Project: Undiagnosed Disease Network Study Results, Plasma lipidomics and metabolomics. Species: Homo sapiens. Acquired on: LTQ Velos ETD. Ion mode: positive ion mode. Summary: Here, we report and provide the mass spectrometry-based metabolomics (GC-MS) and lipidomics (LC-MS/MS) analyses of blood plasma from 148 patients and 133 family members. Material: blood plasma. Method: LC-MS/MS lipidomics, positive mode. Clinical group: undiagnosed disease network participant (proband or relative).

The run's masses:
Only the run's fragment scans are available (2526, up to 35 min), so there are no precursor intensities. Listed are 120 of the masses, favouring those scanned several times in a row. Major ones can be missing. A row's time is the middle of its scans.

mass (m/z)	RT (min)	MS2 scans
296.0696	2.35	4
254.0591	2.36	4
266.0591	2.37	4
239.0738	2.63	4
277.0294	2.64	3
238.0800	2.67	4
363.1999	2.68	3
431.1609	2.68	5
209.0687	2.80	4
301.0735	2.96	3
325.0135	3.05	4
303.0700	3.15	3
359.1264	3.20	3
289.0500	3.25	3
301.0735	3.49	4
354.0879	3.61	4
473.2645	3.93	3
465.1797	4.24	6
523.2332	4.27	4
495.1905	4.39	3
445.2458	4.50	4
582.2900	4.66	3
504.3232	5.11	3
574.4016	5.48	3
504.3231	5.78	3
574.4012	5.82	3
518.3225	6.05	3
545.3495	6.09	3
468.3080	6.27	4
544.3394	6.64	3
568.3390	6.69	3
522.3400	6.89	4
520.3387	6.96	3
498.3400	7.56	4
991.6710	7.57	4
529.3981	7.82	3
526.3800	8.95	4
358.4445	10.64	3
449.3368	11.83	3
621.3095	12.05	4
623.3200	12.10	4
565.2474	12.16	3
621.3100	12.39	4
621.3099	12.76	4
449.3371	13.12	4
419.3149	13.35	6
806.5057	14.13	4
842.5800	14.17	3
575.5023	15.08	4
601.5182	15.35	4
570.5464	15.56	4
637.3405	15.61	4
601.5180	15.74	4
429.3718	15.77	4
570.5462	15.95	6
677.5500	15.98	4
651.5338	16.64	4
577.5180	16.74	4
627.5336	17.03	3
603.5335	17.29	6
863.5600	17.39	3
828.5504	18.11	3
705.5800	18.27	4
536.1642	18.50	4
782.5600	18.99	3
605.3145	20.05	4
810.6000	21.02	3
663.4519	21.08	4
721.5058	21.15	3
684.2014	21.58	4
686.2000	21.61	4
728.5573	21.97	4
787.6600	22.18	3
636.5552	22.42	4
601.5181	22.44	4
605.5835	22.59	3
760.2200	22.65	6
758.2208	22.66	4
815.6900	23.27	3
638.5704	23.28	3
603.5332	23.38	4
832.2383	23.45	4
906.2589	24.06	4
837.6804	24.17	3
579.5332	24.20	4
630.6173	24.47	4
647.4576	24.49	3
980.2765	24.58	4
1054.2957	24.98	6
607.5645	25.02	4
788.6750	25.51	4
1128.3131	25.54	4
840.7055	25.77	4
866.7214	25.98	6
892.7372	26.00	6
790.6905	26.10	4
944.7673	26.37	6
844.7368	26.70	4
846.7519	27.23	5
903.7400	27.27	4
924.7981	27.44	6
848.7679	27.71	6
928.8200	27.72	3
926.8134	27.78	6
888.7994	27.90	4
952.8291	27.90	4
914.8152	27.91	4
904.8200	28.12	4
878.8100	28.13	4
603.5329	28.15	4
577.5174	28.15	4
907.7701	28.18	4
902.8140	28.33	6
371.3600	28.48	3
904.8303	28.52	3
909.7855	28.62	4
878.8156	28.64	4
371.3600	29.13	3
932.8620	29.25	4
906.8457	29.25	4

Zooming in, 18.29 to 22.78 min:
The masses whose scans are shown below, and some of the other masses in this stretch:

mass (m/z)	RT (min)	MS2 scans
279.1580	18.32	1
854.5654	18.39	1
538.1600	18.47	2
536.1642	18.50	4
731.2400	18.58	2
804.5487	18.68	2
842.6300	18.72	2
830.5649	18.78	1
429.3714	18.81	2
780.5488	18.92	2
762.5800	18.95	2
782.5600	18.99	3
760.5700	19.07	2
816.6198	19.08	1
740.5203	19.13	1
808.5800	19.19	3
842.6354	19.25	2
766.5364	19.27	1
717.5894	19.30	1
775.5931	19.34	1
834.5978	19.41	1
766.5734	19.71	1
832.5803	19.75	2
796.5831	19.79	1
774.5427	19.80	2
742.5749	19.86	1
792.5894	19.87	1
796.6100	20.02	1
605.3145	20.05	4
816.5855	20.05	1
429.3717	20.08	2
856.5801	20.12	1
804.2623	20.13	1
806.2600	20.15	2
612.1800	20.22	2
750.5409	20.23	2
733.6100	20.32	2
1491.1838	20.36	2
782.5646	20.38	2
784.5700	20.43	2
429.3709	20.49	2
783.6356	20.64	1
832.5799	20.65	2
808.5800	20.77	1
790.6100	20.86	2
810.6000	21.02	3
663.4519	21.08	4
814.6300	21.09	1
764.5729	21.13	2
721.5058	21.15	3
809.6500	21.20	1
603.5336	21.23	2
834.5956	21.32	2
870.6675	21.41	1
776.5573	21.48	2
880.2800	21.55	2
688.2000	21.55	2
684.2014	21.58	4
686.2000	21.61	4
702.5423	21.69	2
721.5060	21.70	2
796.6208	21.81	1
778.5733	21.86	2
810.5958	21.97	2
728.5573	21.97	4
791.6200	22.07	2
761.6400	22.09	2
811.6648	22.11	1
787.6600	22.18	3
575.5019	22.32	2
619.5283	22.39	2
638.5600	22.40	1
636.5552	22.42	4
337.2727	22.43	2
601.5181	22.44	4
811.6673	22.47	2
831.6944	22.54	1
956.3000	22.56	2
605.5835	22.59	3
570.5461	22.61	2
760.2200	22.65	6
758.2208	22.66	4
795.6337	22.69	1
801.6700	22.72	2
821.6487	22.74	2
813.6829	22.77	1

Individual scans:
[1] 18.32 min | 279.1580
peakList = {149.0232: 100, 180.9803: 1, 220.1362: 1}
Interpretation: Likely formula C16H22O4 ([M+H]+, ion C16H23O4+). Class: Benzene and substituted derivatives.
Peak formulas, by exact mass:
  149.0232: C8H5O3+
Candidates for C16H22O4 [M+H]+, with the chance of each:
  Dibutyl phthalate, CCCCOC(=O)c1ccccc1C(=O)OCCCC, p=27%
  Diisobutyl phthalate, CC(C)COC(=O)c1ccccc1C(=O)OCC(C)C, p=6%
  Octyl hydrogen phthalate, CCCCCCCCOC(=O)c1ccccc1C(=O)O, p=5%
  none of these, p=62%

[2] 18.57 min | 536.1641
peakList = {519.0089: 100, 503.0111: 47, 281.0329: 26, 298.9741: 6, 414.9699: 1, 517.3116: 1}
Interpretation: Likely siloxane background ion. This scan alone may not settle the call.

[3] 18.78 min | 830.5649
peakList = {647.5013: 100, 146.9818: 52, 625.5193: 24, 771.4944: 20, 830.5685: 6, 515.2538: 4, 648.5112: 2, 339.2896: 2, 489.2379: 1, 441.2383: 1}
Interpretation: Likely formula C46H82NO8P ([M+Na]+, ion C46H82NNaO8P+). Class: Glycerophospholipids.
Peak formulas, by exact mass:
  830.5685: C46H82NNaO8P+ (precursor)
  771.4944: C43H73NaO8P+
  625.5193: C41H69O4+
  146.9818: C2H5NaO4P+

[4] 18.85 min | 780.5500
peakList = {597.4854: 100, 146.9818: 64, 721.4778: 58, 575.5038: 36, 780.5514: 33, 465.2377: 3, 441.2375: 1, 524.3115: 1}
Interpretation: Likely formula C42H80NO8P ([M+Na]+, ion C42H80NNaO8P+). Class: Glycerophospholipids.
Peak formulas, by exact mass:
  780.5514: C42H80NNaO8P+ (precursor)
  721.4778: C39H71NaO8P+
  575.5038: C37H67O4+
  146.9818: C2H5NaO4P+

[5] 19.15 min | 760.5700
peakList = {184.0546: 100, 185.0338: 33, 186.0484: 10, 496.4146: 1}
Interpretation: Best ion formula, uncertain: C45H78NO8+. This scan alone may not settle the call. Some main peaks are unassigned, so the spectrum may be mixed.

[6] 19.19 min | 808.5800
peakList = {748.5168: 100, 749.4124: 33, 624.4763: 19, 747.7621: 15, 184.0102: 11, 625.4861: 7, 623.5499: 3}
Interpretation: Ion formula C46H83NO8P+; adduct and structure open. This scan alone may not settle the call. Some main peaks are unassigned, so the spectrum may be mixed.

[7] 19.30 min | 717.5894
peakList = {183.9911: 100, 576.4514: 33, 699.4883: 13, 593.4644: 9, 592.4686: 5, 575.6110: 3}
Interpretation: Best ion formula, uncertain: C40H82N2O6P+.
Peak formulas, by exact mass:
  593.4644: C31H66N2O6P+
  592.4686: C32H67NO6P+
  183.9911: C7H5O4P+•

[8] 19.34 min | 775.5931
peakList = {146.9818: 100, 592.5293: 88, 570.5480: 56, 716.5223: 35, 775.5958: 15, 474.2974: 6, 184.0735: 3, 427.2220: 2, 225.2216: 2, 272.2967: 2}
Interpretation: Best ion formula, uncertain: C42H84N2O8P+. This scan alone may not settle the call.
Peak formulas, by exact mass:
  775.5958: C42H84N2O8P+ (precursor)
  716.5223: C39H75NO8P+
  592.5293: C37H70NO4+
  474.2974: C24H45NO6P+

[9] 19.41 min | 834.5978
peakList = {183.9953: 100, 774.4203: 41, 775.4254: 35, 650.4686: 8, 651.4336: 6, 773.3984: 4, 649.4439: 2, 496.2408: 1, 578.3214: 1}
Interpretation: Best ion formula, uncertain: C48H85NO8P+.

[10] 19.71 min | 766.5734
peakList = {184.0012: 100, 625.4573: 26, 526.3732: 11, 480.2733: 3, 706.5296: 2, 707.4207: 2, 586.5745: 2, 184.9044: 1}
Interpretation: Best ion formula, uncertain: C44H81NO7P+.
Peak formulas, by exact mass:
  625.4573: C36H66O6P+
  184.0012: C3H7NO6P+

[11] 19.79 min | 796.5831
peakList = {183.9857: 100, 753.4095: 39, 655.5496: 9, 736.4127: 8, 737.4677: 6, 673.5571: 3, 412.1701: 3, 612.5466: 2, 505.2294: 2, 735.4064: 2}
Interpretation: Best ion formula, uncertain: C45H83NO8P+. This scan alone may not settle the call. Some main peaks are unassigned, so the spectrum may be mixed.

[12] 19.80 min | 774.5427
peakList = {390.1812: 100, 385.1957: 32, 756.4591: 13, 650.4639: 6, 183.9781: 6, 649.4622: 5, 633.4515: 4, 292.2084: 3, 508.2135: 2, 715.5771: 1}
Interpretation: Ion formula C45H77NO7P+; adduct and structure open. Class: Glycerophospholipids. This scan alone may not settle the call.
Peak formulas, by exact mass:
  390.1812: C21H29NO4P+
  385.1957: C30H25+

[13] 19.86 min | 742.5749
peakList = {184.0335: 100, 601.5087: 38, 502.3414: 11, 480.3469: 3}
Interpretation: Best ion formula, uncertain: C42H81NO7P+. This scan alone may not settle the call. Some main peaks are unassigned, so the spectrum may be mixed.

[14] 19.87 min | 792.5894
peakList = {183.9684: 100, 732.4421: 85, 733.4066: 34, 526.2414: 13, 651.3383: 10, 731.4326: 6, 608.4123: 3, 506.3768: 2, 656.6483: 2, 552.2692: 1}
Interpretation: Best ion formula, uncertain: C46H83NO7P+. This scan alone may not settle the call. Some main peaks are unassigned, so the spectrum may be mixed.

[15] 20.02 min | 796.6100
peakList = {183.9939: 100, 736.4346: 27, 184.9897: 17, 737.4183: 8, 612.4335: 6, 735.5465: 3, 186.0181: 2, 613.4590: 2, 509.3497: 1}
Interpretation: Tentatively the lipid PC 38:3 (C46H86NO8P, [M+H-H2O]+). The selected precursor is its M+2 isotope peak.

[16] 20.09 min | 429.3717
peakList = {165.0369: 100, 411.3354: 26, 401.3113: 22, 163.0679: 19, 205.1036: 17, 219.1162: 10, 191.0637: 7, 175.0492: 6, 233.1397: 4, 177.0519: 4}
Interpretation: Ion formula C29H49O2+; adduct and structure open. This scan alone may not settle the call. Some main peaks are unassigned, so the spectrum may be mixed.

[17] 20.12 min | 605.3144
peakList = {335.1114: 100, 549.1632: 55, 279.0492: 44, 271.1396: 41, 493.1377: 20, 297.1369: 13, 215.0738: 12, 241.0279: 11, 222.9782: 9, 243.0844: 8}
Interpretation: Ion formula C33H51O6P2+; adduct and structure open. This scan alone may not settle the call. Some main peaks are unassigned, so the spectrum may be mixed.

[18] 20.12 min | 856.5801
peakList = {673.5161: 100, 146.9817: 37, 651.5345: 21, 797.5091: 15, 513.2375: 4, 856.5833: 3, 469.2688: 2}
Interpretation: Tentatively the lipid PC 40:6 (C48H84NO8P, [M+Na]+).
Peak formulas, by exact mass:
  856.5833: C48H84NNaO8P+ (precursor)
  797.5091: C45H75NaO8P+
  513.2375: C27H39NaO6P+
  146.9817: C2H5NaO4P+

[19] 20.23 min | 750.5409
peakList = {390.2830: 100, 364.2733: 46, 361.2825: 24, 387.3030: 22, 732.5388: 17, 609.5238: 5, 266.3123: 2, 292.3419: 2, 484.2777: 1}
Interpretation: Best ion formula, uncertain: C43H77NO7P+.

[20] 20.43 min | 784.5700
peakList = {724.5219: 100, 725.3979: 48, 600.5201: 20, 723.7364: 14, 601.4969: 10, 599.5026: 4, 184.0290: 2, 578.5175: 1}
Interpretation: Tentatively the lipid PC 34:1 (C42H82NO8P, [M+Na]+). The selected precursor is its M+2 isotope peak.

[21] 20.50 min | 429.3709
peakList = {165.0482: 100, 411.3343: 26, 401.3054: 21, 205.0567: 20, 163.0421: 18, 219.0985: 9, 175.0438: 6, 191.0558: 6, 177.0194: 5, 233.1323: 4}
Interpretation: Ion formula C29H49O2+; adduct and structure open. This scan alone may not settle the call. Some main peaks are unassigned, so the spectrum may be mixed.

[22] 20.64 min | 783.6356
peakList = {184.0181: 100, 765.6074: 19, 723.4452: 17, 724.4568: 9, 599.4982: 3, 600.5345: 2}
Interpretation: Probably SM 40:3;O2, C45H87N2O6P, as [M+H]+. This scan alone may not settle the call.

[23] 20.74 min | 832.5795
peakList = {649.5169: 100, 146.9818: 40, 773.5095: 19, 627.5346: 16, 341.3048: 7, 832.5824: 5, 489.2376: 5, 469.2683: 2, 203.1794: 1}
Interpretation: Tentatively the lipid PC 38:4 (C46H84NO8P, [M+Na]+).
Peak formulas, by exact mass:
  832.5824: C46H84NNaO8P+ (precursor)
  773.5095: C43H75NaO8P+
  489.2376: C25H39NaO6P+
  341.3048: C21H41O3+
  146.9818: C2H5NaO4P+

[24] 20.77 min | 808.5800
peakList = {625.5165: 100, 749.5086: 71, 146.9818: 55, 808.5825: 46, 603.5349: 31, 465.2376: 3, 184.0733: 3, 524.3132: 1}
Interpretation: Best ion formula, uncertain: C44H84NNaO8P+. Class: Glycerophospholipids.
Peak formulas, by exact mass:
  808.5825: C44H84NNaO8P+ (precursor)
  749.5086: C41H75NaO8P+
  603.5349: C39H71O4+
  146.9818: C2H5NaO4P+

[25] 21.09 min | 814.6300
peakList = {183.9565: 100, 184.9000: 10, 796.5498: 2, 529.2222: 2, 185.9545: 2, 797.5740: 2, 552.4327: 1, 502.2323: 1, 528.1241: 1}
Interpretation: Best ion formula, uncertain: C46H89NO8P+.

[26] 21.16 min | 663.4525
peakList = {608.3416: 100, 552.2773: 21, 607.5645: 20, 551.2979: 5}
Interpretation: Ion formula C42H64O4P+; adduct and structure open. This scan alone may not settle the call. Some main peaks are unassigned, so the spectrum may be mixed.

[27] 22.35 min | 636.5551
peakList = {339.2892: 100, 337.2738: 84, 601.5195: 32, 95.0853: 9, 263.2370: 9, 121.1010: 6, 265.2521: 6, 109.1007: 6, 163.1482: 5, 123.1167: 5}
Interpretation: The fragments point to diacylglycerol: DG 18:1_18:2, C39H70O5, [M+NH4]+.
Peak formulas, by exact mass:
  601.5195: C39H69O4+
  339.2892: C21H39O3+
  337.2738: C21H37O3+
  265.2521: C18H33O+
  263.2370: C18H31O+
  163.1482: C12H19+
  123.1167: C9H15+
  121.1010: C9H13+
  109.1007: C8H13+
  95.0853: C7H11+

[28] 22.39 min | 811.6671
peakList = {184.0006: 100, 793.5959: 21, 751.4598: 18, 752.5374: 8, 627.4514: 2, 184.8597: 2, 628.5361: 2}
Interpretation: Tentatively the lipid SM 42:3;O2 (C47H91N2O6P, [M+H]+).
Peak formulas, by exact mass:
  184.0006: C3H7NO6P+

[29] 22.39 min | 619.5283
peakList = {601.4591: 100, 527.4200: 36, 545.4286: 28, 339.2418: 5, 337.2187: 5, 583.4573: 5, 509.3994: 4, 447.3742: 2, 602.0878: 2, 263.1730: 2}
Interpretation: Elutes with scan 27, and together they fit one molecule, C39H70O5, as [M+NH4]+ there and [M+H]+ here. That would make the ion C39H71O5+.

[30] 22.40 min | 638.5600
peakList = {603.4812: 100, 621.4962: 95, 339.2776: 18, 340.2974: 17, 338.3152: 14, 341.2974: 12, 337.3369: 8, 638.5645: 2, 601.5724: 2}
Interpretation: Best ion formula, uncertain: C39H74NO5+. The selected precursor is its M+2 isotope peak.

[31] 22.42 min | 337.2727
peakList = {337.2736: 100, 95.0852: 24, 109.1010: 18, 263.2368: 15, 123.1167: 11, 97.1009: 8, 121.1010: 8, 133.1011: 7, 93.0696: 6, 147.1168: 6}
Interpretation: Tentatively the lipid MG 18:2 (C21H38O4, [M+H-H2O]+).
Peak formulas, by exact mass:
  337.2736: C21H37O3+ (precursor)
  263.2368: C18H31O+
  147.1168: C11H15+
  133.1011: C10H13+
  123.1167: C9H15+
  121.1010: C9H13+
  109.1010: C8H13+
  97.1009: C7H13+
  95.0852: C7H11+
  93.0696: C7H9+

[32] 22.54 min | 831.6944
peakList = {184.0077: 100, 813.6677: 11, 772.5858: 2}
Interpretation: Probably SM 42:1;O3, C47H95N2O7P, as [M+H]+. This scan alone may not settle the call.

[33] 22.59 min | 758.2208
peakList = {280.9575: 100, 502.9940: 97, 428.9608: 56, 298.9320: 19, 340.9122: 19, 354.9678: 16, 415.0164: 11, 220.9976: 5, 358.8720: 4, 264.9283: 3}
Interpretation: Likely siloxane background ion. This scan alone may not settle the call.

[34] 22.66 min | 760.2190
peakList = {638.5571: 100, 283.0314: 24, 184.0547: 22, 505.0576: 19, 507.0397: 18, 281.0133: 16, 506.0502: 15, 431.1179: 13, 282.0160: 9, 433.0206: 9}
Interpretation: Likely siloxane background ion. This scan alone may not settle the call.

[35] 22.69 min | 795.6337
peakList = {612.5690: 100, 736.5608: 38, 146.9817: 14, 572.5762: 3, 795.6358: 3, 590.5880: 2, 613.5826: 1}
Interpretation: Likely formula C44H89N2O6P ([M+Na]+, ion C44H89N2NaO6P+). Class: Sphingolipids.
Peak formulas, by exact mass:
  795.6358: C44H89N2NaO6P+ (precursor)
  736.5608: C41H80NNaO6P+
  146.9817: C2H5NaO4P+

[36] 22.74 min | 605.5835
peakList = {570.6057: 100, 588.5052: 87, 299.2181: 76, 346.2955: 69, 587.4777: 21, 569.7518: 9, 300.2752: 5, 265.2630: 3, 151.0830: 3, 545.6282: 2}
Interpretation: Likely inorganic or metal-containing ion. This scan alone may not settle the call.

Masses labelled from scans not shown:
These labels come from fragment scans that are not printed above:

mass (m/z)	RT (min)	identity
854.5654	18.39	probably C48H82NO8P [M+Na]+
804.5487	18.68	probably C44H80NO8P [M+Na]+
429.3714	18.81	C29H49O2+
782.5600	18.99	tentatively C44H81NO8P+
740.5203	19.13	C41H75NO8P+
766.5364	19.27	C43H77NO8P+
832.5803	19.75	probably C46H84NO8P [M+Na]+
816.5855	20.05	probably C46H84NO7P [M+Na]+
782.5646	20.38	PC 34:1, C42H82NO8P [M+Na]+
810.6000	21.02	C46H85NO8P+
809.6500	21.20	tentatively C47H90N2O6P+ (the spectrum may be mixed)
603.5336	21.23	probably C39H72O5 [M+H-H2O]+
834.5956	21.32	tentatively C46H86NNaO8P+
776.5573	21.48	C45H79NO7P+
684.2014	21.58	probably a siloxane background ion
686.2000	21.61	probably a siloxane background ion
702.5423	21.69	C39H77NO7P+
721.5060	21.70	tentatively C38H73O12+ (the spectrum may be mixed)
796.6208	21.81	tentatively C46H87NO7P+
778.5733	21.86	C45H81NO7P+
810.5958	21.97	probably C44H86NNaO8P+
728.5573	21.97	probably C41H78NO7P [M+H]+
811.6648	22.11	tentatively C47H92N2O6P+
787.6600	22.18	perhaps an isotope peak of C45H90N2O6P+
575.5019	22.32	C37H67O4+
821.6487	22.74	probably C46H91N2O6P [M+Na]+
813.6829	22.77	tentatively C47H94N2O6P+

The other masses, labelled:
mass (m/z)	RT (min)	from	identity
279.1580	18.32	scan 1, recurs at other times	probably C16H22O4 [M+H]+ (perhaps background, or a peak's tail)
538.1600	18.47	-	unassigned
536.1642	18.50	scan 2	probably a siloxane background ion
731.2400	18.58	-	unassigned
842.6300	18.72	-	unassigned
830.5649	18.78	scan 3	probably C46H82NO8P [M+Na]+
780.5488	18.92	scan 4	probably C42H80NO8P [M+Na]+
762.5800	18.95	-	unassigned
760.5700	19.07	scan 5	tentatively C45H78NO8+ (the spectrum may be mixed)
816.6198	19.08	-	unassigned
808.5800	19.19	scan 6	probably C46H83NO8P+ (the spectrum may be mixed)
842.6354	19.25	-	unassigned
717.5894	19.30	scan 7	tentatively C40H82N2O6P+
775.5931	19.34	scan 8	tentatively C42H84N2O8P+
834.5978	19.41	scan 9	tentatively C48H85NO8P+
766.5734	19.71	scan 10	tentatively C44H81NO7P+
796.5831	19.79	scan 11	tentatively C45H83NO8P+ (the spectrum may be mixed)
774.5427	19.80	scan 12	probably C45H77NO7P+
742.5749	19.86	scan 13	tentatively C42H81NO7P+ (the spectrum may be mixed)
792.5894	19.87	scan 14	tentatively C46H83NO7P+ (the spectrum may be mixed)
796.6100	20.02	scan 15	perhaps an isotope peak of C46H85NO7P+
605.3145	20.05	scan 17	probably C33H51O6P2+ (the spectrum may be mixed)
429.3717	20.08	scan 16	probably C29H49O2+ (the spectrum may be mixed)
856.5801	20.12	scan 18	tentatively PC 40:6, C48H84NO8P [M+Na]+
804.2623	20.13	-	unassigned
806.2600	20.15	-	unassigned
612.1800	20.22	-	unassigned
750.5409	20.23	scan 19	tentatively C43H77NO7P+
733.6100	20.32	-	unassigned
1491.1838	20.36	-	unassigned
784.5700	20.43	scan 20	perhaps an isotope peak of C42H82NNaO8P+
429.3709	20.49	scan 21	probably C29H49O2+ (the spectrum may be mixed)
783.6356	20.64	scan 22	likely SM 40:3;O2, C45H87N2O6P [M+H]+
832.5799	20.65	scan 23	tentatively PC 38:4, C46H84NO8P [M+Na]+
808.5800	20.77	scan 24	tentatively C44H84NNaO8P+
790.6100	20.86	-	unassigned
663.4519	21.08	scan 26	probably C42H64O4P+ (the spectrum may be mixed)
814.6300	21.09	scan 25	tentatively C46H89NO8P+
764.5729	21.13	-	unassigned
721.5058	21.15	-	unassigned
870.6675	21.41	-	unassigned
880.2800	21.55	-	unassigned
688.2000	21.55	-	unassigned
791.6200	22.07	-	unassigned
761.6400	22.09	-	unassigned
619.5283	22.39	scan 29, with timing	probably [M+H]+ of the molecule that gives 636.5552 (DG 18:1_18:2)
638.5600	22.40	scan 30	perhaps an isotope peak of C39H74NO5+
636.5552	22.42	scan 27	DG 18:1_18:2, C39H70O5 [M+NH4]+
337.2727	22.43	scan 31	tentatively MG 18:2, C21H38O4 [M+H-H2O]+
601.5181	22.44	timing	probably [M+H-H2O]+ of the molecule that gives 636.5552 (DG 18:1_18:2)
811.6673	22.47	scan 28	tentatively SM 42:3;O2, C47H91N2O6P [M+H]+
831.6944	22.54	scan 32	likely SM 42:1;O3, C47H95N2O7P [M+H]+
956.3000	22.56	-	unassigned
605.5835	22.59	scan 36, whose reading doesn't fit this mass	unassigned
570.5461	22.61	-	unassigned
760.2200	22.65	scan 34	probably a siloxane background ion
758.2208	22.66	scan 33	probably a siloxane background ion
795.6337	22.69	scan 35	probably C44H89N2O6P [M+Na]+
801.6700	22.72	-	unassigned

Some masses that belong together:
- At 22.42 min, 3 masses probably come from one molecule, DG 18:1_18:2 (C39H70O5): 636.5552 [M+NH4]+, 619.5283 [M+H]+ and 601.5181 [M+H-H2O]+.